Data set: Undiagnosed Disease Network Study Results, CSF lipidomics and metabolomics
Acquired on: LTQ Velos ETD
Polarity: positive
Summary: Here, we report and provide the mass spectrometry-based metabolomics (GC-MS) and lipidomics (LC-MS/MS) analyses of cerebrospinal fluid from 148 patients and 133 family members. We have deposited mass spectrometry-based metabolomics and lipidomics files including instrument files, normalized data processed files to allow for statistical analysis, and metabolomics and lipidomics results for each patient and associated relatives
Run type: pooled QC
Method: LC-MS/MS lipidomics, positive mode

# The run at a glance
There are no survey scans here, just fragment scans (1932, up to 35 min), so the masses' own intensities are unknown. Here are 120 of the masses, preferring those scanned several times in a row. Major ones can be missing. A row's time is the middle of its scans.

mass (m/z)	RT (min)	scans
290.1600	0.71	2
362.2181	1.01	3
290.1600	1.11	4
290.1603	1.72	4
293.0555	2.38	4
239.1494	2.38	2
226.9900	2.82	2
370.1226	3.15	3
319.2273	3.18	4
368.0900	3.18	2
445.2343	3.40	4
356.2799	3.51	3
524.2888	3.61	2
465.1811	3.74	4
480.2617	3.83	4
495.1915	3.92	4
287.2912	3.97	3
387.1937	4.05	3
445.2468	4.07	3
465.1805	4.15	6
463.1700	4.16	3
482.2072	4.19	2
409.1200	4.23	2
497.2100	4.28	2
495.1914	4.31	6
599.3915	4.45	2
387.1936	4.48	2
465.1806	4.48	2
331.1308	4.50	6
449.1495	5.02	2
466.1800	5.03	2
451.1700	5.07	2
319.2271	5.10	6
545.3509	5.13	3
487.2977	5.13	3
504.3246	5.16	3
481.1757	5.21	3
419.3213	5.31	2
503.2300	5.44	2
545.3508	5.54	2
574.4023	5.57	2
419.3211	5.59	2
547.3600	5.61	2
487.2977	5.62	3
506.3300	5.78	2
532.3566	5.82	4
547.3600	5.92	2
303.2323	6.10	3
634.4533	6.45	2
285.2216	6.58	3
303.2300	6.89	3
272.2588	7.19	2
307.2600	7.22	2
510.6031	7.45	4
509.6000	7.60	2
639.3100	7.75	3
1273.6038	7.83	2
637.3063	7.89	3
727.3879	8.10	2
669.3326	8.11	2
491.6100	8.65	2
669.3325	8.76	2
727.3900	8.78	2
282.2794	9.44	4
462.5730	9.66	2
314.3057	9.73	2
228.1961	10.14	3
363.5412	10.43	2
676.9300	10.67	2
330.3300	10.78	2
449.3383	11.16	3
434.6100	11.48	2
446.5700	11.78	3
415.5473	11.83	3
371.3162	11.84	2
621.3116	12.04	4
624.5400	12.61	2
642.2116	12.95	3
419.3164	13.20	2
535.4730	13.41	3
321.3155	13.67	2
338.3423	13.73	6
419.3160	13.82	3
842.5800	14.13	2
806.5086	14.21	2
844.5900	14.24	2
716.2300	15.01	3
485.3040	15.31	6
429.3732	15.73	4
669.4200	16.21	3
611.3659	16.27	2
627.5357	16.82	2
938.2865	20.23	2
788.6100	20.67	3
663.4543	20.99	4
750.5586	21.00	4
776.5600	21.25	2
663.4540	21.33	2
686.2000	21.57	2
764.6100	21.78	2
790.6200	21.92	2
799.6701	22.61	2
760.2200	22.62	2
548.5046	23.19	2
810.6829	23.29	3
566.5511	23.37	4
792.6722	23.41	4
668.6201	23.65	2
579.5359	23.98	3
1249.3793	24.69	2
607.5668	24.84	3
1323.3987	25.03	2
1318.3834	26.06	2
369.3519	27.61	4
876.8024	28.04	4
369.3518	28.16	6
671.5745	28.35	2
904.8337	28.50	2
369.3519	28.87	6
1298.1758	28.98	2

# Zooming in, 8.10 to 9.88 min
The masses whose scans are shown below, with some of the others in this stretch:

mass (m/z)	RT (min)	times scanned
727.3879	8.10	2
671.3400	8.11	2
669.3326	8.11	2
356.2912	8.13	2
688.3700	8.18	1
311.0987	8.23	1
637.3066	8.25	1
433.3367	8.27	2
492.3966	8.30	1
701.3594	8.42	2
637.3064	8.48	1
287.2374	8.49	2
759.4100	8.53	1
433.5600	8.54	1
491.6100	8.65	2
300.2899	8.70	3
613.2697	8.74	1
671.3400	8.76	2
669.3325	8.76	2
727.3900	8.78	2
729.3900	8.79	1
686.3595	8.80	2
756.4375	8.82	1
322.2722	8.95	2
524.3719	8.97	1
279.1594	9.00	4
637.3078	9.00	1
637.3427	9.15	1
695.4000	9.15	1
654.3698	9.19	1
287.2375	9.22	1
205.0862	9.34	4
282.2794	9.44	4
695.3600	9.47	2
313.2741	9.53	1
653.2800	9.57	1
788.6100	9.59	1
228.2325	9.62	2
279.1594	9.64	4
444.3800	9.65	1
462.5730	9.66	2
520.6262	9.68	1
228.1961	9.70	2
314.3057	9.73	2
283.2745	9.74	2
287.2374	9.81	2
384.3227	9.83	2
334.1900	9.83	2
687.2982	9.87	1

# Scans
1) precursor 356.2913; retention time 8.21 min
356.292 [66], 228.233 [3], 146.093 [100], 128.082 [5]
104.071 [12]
Likely formula C19H37N3O3 ([M+H]+, ion C19H38N3O3+). Confidence 0.98.
Peak formulas, by exact mass: m/z 104.071 C4H10NO2+ | m/z 128.082 C5H10N3O+ | m/z 146.093 C5H12N3O2+ | m/z 356.292 C19H38N3O3+ (precursor)
Chance of each structure for C19H37N3O3 [M+H]+: CCCCCCCCCCCCCC(=O)NC(=N)N(C)CC(=O)OC (in silico), p=15% | something else, p=85%

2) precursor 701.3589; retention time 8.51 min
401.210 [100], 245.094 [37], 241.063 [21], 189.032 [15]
Ion formula probably C35H59O10P2+. Confidence 0.75.
Peak formulas, by exact mass: m/z 189.032 C7H10O4P+ | m/z 241.063 C11H14O4P+ | m/z 245.094 C11H18O4P+ | m/z 401.210 C20H34O6P+

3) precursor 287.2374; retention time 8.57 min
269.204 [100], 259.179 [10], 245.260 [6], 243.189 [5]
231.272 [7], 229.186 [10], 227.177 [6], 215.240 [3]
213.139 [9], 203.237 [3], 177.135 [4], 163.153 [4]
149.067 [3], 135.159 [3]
Ion formula probably C20H31O+. This scan alone may not settle the call. Some main peaks are unassigned, so the spectrum may be mixed.

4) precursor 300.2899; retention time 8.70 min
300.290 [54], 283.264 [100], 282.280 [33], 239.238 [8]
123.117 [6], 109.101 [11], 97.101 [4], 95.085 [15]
Likely Palmitoylethanolamide, CCCCCCCCCCCCCCCC(=O)NCCO or a close isomer (C18H37NO2, [M+H]+). Confidence 0.75. Class: Organonitrogen compounds.
Peak formulas, by exact mass: m/z 95.085 C7H11+ | m/z 97.101 C7H13+ | m/z 109.101 C8H13+ | m/z 123.117 C9H15+ | m/z 239.238 C16H31O+ loss of C2H7NO | m/z 282.280 C18H36NO+ loss of H2O | m/z 283.264 C18H35O2+ loss of NH3 | m/z 300.290 C18H38NO2+ (precursor)

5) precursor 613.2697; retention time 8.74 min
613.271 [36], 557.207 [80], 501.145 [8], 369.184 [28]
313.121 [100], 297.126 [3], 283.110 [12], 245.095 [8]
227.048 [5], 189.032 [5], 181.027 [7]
Losses from the precursor: C4H8 to 557.207. Formula candidates: C30H47O9P2+ 0.41; C35H43NaO6P+ 0.09.

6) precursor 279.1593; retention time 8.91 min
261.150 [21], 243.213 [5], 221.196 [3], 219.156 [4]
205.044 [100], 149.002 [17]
The ion is C16H23O4+. This scan alone may not settle the call. Some main peaks are unassigned, so the spectrum may be mixed.

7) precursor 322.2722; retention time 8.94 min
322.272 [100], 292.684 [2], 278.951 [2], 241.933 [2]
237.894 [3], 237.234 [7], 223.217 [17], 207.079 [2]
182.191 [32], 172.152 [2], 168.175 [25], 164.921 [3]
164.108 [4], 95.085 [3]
The ion is C18H37NNaO2+. This ion alone may not settle the call. Confidence 0.93.
Peak formulas, by exact mass: m/z 95.085 C7H11+ | m/z 168.175 C11H22N+ | m/z 182.191 C12H24N+ | m/z 322.272 C18H37NNaO2+ (precursor)

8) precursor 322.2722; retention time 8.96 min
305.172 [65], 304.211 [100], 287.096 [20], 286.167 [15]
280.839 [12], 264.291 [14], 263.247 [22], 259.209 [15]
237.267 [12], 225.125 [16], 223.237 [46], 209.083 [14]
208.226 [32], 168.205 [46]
The ion is C18H37NNaO2+. This ion alone may not settle the call.

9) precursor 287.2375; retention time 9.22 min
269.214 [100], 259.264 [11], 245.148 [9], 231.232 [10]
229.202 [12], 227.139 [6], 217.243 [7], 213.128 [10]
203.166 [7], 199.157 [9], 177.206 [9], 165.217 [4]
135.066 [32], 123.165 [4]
Ion formula probably C20H31O+. This scan alone may not settle the call.

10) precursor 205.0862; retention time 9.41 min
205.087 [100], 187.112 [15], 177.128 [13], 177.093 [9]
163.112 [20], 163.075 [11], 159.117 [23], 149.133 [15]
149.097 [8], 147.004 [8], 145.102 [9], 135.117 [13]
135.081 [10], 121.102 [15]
Ion formula probably C12H13O3+. This scan alone may not settle the call.

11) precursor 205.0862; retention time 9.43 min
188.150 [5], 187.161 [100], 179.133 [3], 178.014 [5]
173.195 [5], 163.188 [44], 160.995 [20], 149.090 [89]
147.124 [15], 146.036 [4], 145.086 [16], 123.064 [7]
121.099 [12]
Ion formula probably C12H13O3+. This scan alone may not settle the call. Some main peaks are unassigned, so the spectrum may be mixed.

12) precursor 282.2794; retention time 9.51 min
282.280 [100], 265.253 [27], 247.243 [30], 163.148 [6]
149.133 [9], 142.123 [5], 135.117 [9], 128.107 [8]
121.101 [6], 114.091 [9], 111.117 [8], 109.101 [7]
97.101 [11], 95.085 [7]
Tentatively the lipid FA 18:1 amide (C18H35NO, [M+H]+). Confidence 0.61.
Peak formulas, by exact mass: m/z 95.085 C7H11+ | m/z 97.101 C7H13+ | m/z 109.101 C8H13+ | m/z 111.117 C8H15+ | m/z 114.091 C6H12NO+ | m/z 121.101 C9H13+ | m/z 128.107 C7H14NO+ | m/z 135.117 C10H15+ | m/z 142.123 C8H16NO+ | m/z 149.133 C11H17+ | m/z 247.243 C18H31+ loss of H2O + NH3 | m/z 265.253 C18H33O+ loss of NH3 | m/z 282.280 C18H36NO+ (precursor)

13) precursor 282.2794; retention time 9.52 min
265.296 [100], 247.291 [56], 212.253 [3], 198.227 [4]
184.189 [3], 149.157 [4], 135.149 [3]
The ion is C18H36NO+. This scan alone may not settle the call. Some main peaks are unassigned, so the spectrum may be mixed.

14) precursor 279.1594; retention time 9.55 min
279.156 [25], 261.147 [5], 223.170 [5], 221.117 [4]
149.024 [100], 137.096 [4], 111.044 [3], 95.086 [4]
Likely formula C16H22O4 ([M+H]+, ion C16H23O4+). Confidence 0.95.
Peak formulas, by exact mass: m/z 95.086 C7H11+ | m/z 137.096 C9H13O+ | m/z 149.024 C8H5O3+ | m/z 221.117 C13H17O3+ loss of C3H6O | m/z 223.170 C14H23O2+ loss of C2O2

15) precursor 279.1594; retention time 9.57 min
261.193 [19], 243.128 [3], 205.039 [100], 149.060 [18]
The ion is C16H23O4+. This scan alone may not settle the call. Some main peaks are unassigned, so the spectrum may be mixed.

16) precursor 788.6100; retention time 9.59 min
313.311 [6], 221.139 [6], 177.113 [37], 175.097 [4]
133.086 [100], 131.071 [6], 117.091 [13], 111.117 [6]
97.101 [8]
[M+NH4]+ of C40H82O13; a weak lead is CCCCCCCCCCCCCCCCOCCOCCOCCOCCOCCOCCOCCOCCOCCOCCOCCOCCO or something close to it. Confidence 0.58. Class: Organooxygen compounds.
Peak formulas, by exact mass: m/z 97.101 C7H13+ | m/z 111.117 C8H15+ | m/z 117.091 C6H13O2+ | m/z 131.071 C6H11O3+ | m/z 133.086 C6H13O3+ | m/z 175.097 C8H15O4+ | m/z 177.113 C8H17O4+ | m/z 221.139 C10H21O5+ | m/z 313.311 C20H41O2+

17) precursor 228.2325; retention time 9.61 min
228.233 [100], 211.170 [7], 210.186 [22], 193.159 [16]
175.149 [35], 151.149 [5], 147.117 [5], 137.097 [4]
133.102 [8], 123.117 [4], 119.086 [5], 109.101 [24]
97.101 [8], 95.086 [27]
Ion formula probably C14H30NO+. This scan alone may not settle the call.

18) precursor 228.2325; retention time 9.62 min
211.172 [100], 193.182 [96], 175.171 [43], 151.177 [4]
The ion is C14H30NO+. This scan alone may not settle the call. Some main peaks are unassigned, so the spectrum may be mixed.

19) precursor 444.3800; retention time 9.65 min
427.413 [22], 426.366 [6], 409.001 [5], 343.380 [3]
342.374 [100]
Ion formula probably C24H50N3O4+. This scan alone may not settle the call. Confidence 0.69.
Peak formulas, by exact mass: m/z 342.374 C22H48NO+

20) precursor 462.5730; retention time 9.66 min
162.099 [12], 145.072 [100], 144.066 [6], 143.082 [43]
Fragments with one fitting formula: 144.066 C6H10NO3+, 143.082 C6H11N2O2+.

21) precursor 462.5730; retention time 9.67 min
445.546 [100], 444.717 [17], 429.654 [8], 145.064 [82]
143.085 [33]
Losses from the precursor: NH3 to 445.546. Fragments with one fitting formula: 143.085 C11H11+.

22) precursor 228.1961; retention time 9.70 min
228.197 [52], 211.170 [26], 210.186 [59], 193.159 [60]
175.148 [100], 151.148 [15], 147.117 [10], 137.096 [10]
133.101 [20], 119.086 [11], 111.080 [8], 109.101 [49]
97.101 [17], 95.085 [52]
The ion is C13H26NO2+. Confidence 1.00. Class: Fatty Acyls.
Peak formulas, by exact mass: m/z 95.085 C7H11+ | m/z 97.101 C7H13+ | m/z 109.101 C8H13+ | m/z 111.080 C7H11O+ | m/z 119.086 C9H11+ | m/z 133.101 C10H13+ | m/z 147.117 C11H15+ | m/z 151.148 C11H19+ loss of C2H7NO2 | m/z 175.148 C13H19+ loss of 2 H2O + NH3 | m/z 193.159 C13H21O+ loss of H2O + NH3 | m/z 210.186 C13H24NO+ loss of H2O | m/z 211.170 C13H23O2+ loss of NH3 | m/z 228.197 C13H26NO2+ (precursor)

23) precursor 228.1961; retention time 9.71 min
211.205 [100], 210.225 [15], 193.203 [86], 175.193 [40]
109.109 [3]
The ion is C13H26NO2+. This scan alone may not settle the call. Some main peaks are unassigned, so the spectrum may be mixed.

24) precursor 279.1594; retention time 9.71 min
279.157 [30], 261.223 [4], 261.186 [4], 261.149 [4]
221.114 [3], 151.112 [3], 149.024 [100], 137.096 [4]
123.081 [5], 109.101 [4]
[M+H]+ of C16H22O4; a weak lead is Dibutyl phthalate, CCCCOC(=O)c1ccccc1C(=O)OCCCC or something close to it. Confidence 0.50.
Peak formulas, by exact mass: m/z 123.081 C8H11O+ | m/z 137.096 C9H13O+ | m/z 149.024 C8H5O3+ | m/z 279.157 C16H23O4+ (precursor)

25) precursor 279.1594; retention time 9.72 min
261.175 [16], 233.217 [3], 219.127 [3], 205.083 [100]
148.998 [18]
Ion formula probably C16H23O4+. Some main peaks are unassigned, so the spectrum may be mixed.

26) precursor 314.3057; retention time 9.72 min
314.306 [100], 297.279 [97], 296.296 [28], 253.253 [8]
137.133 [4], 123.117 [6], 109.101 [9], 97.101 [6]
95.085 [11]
Heptadecanoyl Ethanolamide, C19H39NO2, [M+H]+, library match (level 2). SMILES CCCCCCCCCCCCCCCCC(=O)NCCO Lipid shorthand: NAE 17:0. The spectrum does not place double bonds or branches. Class: Organic nitrogen compounds / Organonitrogen compounds.
Peak formulas, by exact mass: m/z 95.085 C7H11+ | m/z 97.101 C7H13+ | m/z 109.101 C8H13+ | m/z 123.117 C9H15+ | m/z 253.253 C17H33O+ loss of C2H7NO | m/z 296.296 C19H38NO+ loss of H2O | m/z 297.279 C19H37O2+ loss of NH3 | m/z 314.306 C19H40NO2+ (precursor)

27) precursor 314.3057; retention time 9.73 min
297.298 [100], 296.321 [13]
The ion is C19H40NO2+. Some main peaks are unassigned, so the spectrum may be mixed.

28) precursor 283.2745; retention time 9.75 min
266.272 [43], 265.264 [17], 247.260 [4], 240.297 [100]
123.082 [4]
Ion formula probably C17H35N2O+. This scan alone may not settle the call.

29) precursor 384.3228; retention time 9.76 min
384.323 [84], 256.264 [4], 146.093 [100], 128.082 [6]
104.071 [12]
Likely formula C21H41N3O3 ([M+H]+, ion C21H42N3O3+). Confidence 0.91.
Peak formulas, by exact mass: m/z 104.071 C4H10NO2+ | m/z 128.082 C5H10N3O+ | m/z 146.093 C5H12N3O2+ | m/z 384.323 C21H42N3O3+ (precursor)
Chance of each structure for C21H41N3O3 [M+H]+: CCCCCCCCCCCCCCCC(=O)NC(=N)N(C)CC(=O)OC (in silico), p=15% | something else, p=85%

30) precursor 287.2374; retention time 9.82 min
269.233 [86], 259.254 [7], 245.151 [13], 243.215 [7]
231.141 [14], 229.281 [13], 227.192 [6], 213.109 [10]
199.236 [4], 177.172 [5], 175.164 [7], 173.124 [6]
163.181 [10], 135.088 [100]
The ion is C20H31O+. This scan alone may not settle the call.

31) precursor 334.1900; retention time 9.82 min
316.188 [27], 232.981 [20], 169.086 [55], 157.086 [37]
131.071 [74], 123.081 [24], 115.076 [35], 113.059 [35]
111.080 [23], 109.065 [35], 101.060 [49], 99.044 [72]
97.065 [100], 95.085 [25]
Fragments with one fitting formula: 169.086 C9H13O3+, 157.086 C8H13O3+, 131.071 C6H11O3+, 123.081 C8H11O+, 115.076 C6H11O2+, 111.080 C7H11O+, 109.065 C7H9O+, 101.060 C5H9O2+, 99.044 C5H7O2+, 97.065 C6H9O+.

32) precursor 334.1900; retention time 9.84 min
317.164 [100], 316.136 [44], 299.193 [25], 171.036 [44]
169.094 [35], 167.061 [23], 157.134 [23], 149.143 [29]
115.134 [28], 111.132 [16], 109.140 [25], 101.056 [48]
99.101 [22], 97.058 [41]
Losses from the precursor: NH3 to 317.164. Fragments with one fitting formula: 157.134 C8H17N2O+.

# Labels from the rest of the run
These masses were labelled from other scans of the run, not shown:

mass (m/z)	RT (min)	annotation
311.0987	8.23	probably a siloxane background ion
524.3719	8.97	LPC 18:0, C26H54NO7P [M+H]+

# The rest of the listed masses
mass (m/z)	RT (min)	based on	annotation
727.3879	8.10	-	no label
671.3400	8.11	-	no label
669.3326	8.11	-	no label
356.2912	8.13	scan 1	probably C19H37N3O3 [M+H]+
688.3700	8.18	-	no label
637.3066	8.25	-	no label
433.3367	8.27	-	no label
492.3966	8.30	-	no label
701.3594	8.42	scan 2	tentatively C35H59O10P2+
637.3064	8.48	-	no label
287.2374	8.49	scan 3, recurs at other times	tentatively C20H31O+ (the spectrum may be mixed) (perhaps background, or a peak's tail)
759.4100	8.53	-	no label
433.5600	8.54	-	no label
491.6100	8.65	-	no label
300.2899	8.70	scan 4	likely Palmitoylethanolamide or an isomer, C18H37NO2 [M+H]+
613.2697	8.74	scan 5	no label
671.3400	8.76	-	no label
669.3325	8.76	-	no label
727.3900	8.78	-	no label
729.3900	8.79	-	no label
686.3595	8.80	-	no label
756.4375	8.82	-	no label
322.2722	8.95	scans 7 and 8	probably C18H37NNaO2+
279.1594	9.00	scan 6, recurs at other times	probably C16H23O4+ (the spectrum may be mixed) (perhaps background, or a peak's tail)
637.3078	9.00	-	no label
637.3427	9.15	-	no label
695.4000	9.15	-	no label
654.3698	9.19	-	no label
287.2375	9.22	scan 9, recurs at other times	tentatively C20H31O+ (perhaps background, or a peak's tail)
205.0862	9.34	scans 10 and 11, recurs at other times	tentatively C12H13O3+ (perhaps background, or a peak's tail)
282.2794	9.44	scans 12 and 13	tentatively FA 18:1 amide, C18H35NO [M+H]+, usually a lab contaminant
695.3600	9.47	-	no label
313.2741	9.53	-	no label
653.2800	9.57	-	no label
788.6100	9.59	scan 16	tentatively CCCCCCCCCCCCCCCCOCCOCCOCCOCCOCCOCCOCCOCCOCCOCCOCCOCCO or an isomer, C40H82O13 [M+NH4]+, usually a lab contaminant
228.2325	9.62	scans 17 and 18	tentatively C14H30NO+
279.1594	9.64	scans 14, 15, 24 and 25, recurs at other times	tentatively Dibutyl phthalate or an isomer, C16H22O4 [M+H]+, usually a lab contaminant (perhaps background, or a peak's tail)
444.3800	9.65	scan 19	tentatively C24H50N3O4+
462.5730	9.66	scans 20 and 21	no label
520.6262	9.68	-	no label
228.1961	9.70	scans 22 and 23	C13H26NO2+
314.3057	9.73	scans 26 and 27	putatively Heptadecanoyl Ethanolamide or an isomer, C19H39NO2 [M+H]+
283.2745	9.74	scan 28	tentatively C17H35N2O+
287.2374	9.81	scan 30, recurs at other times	probably C20H31O+ (perhaps background, or a peak's tail)
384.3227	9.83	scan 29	probably C21H41N3O3 [M+H]+
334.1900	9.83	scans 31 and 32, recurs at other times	no label (perhaps background, or a peak's tail)
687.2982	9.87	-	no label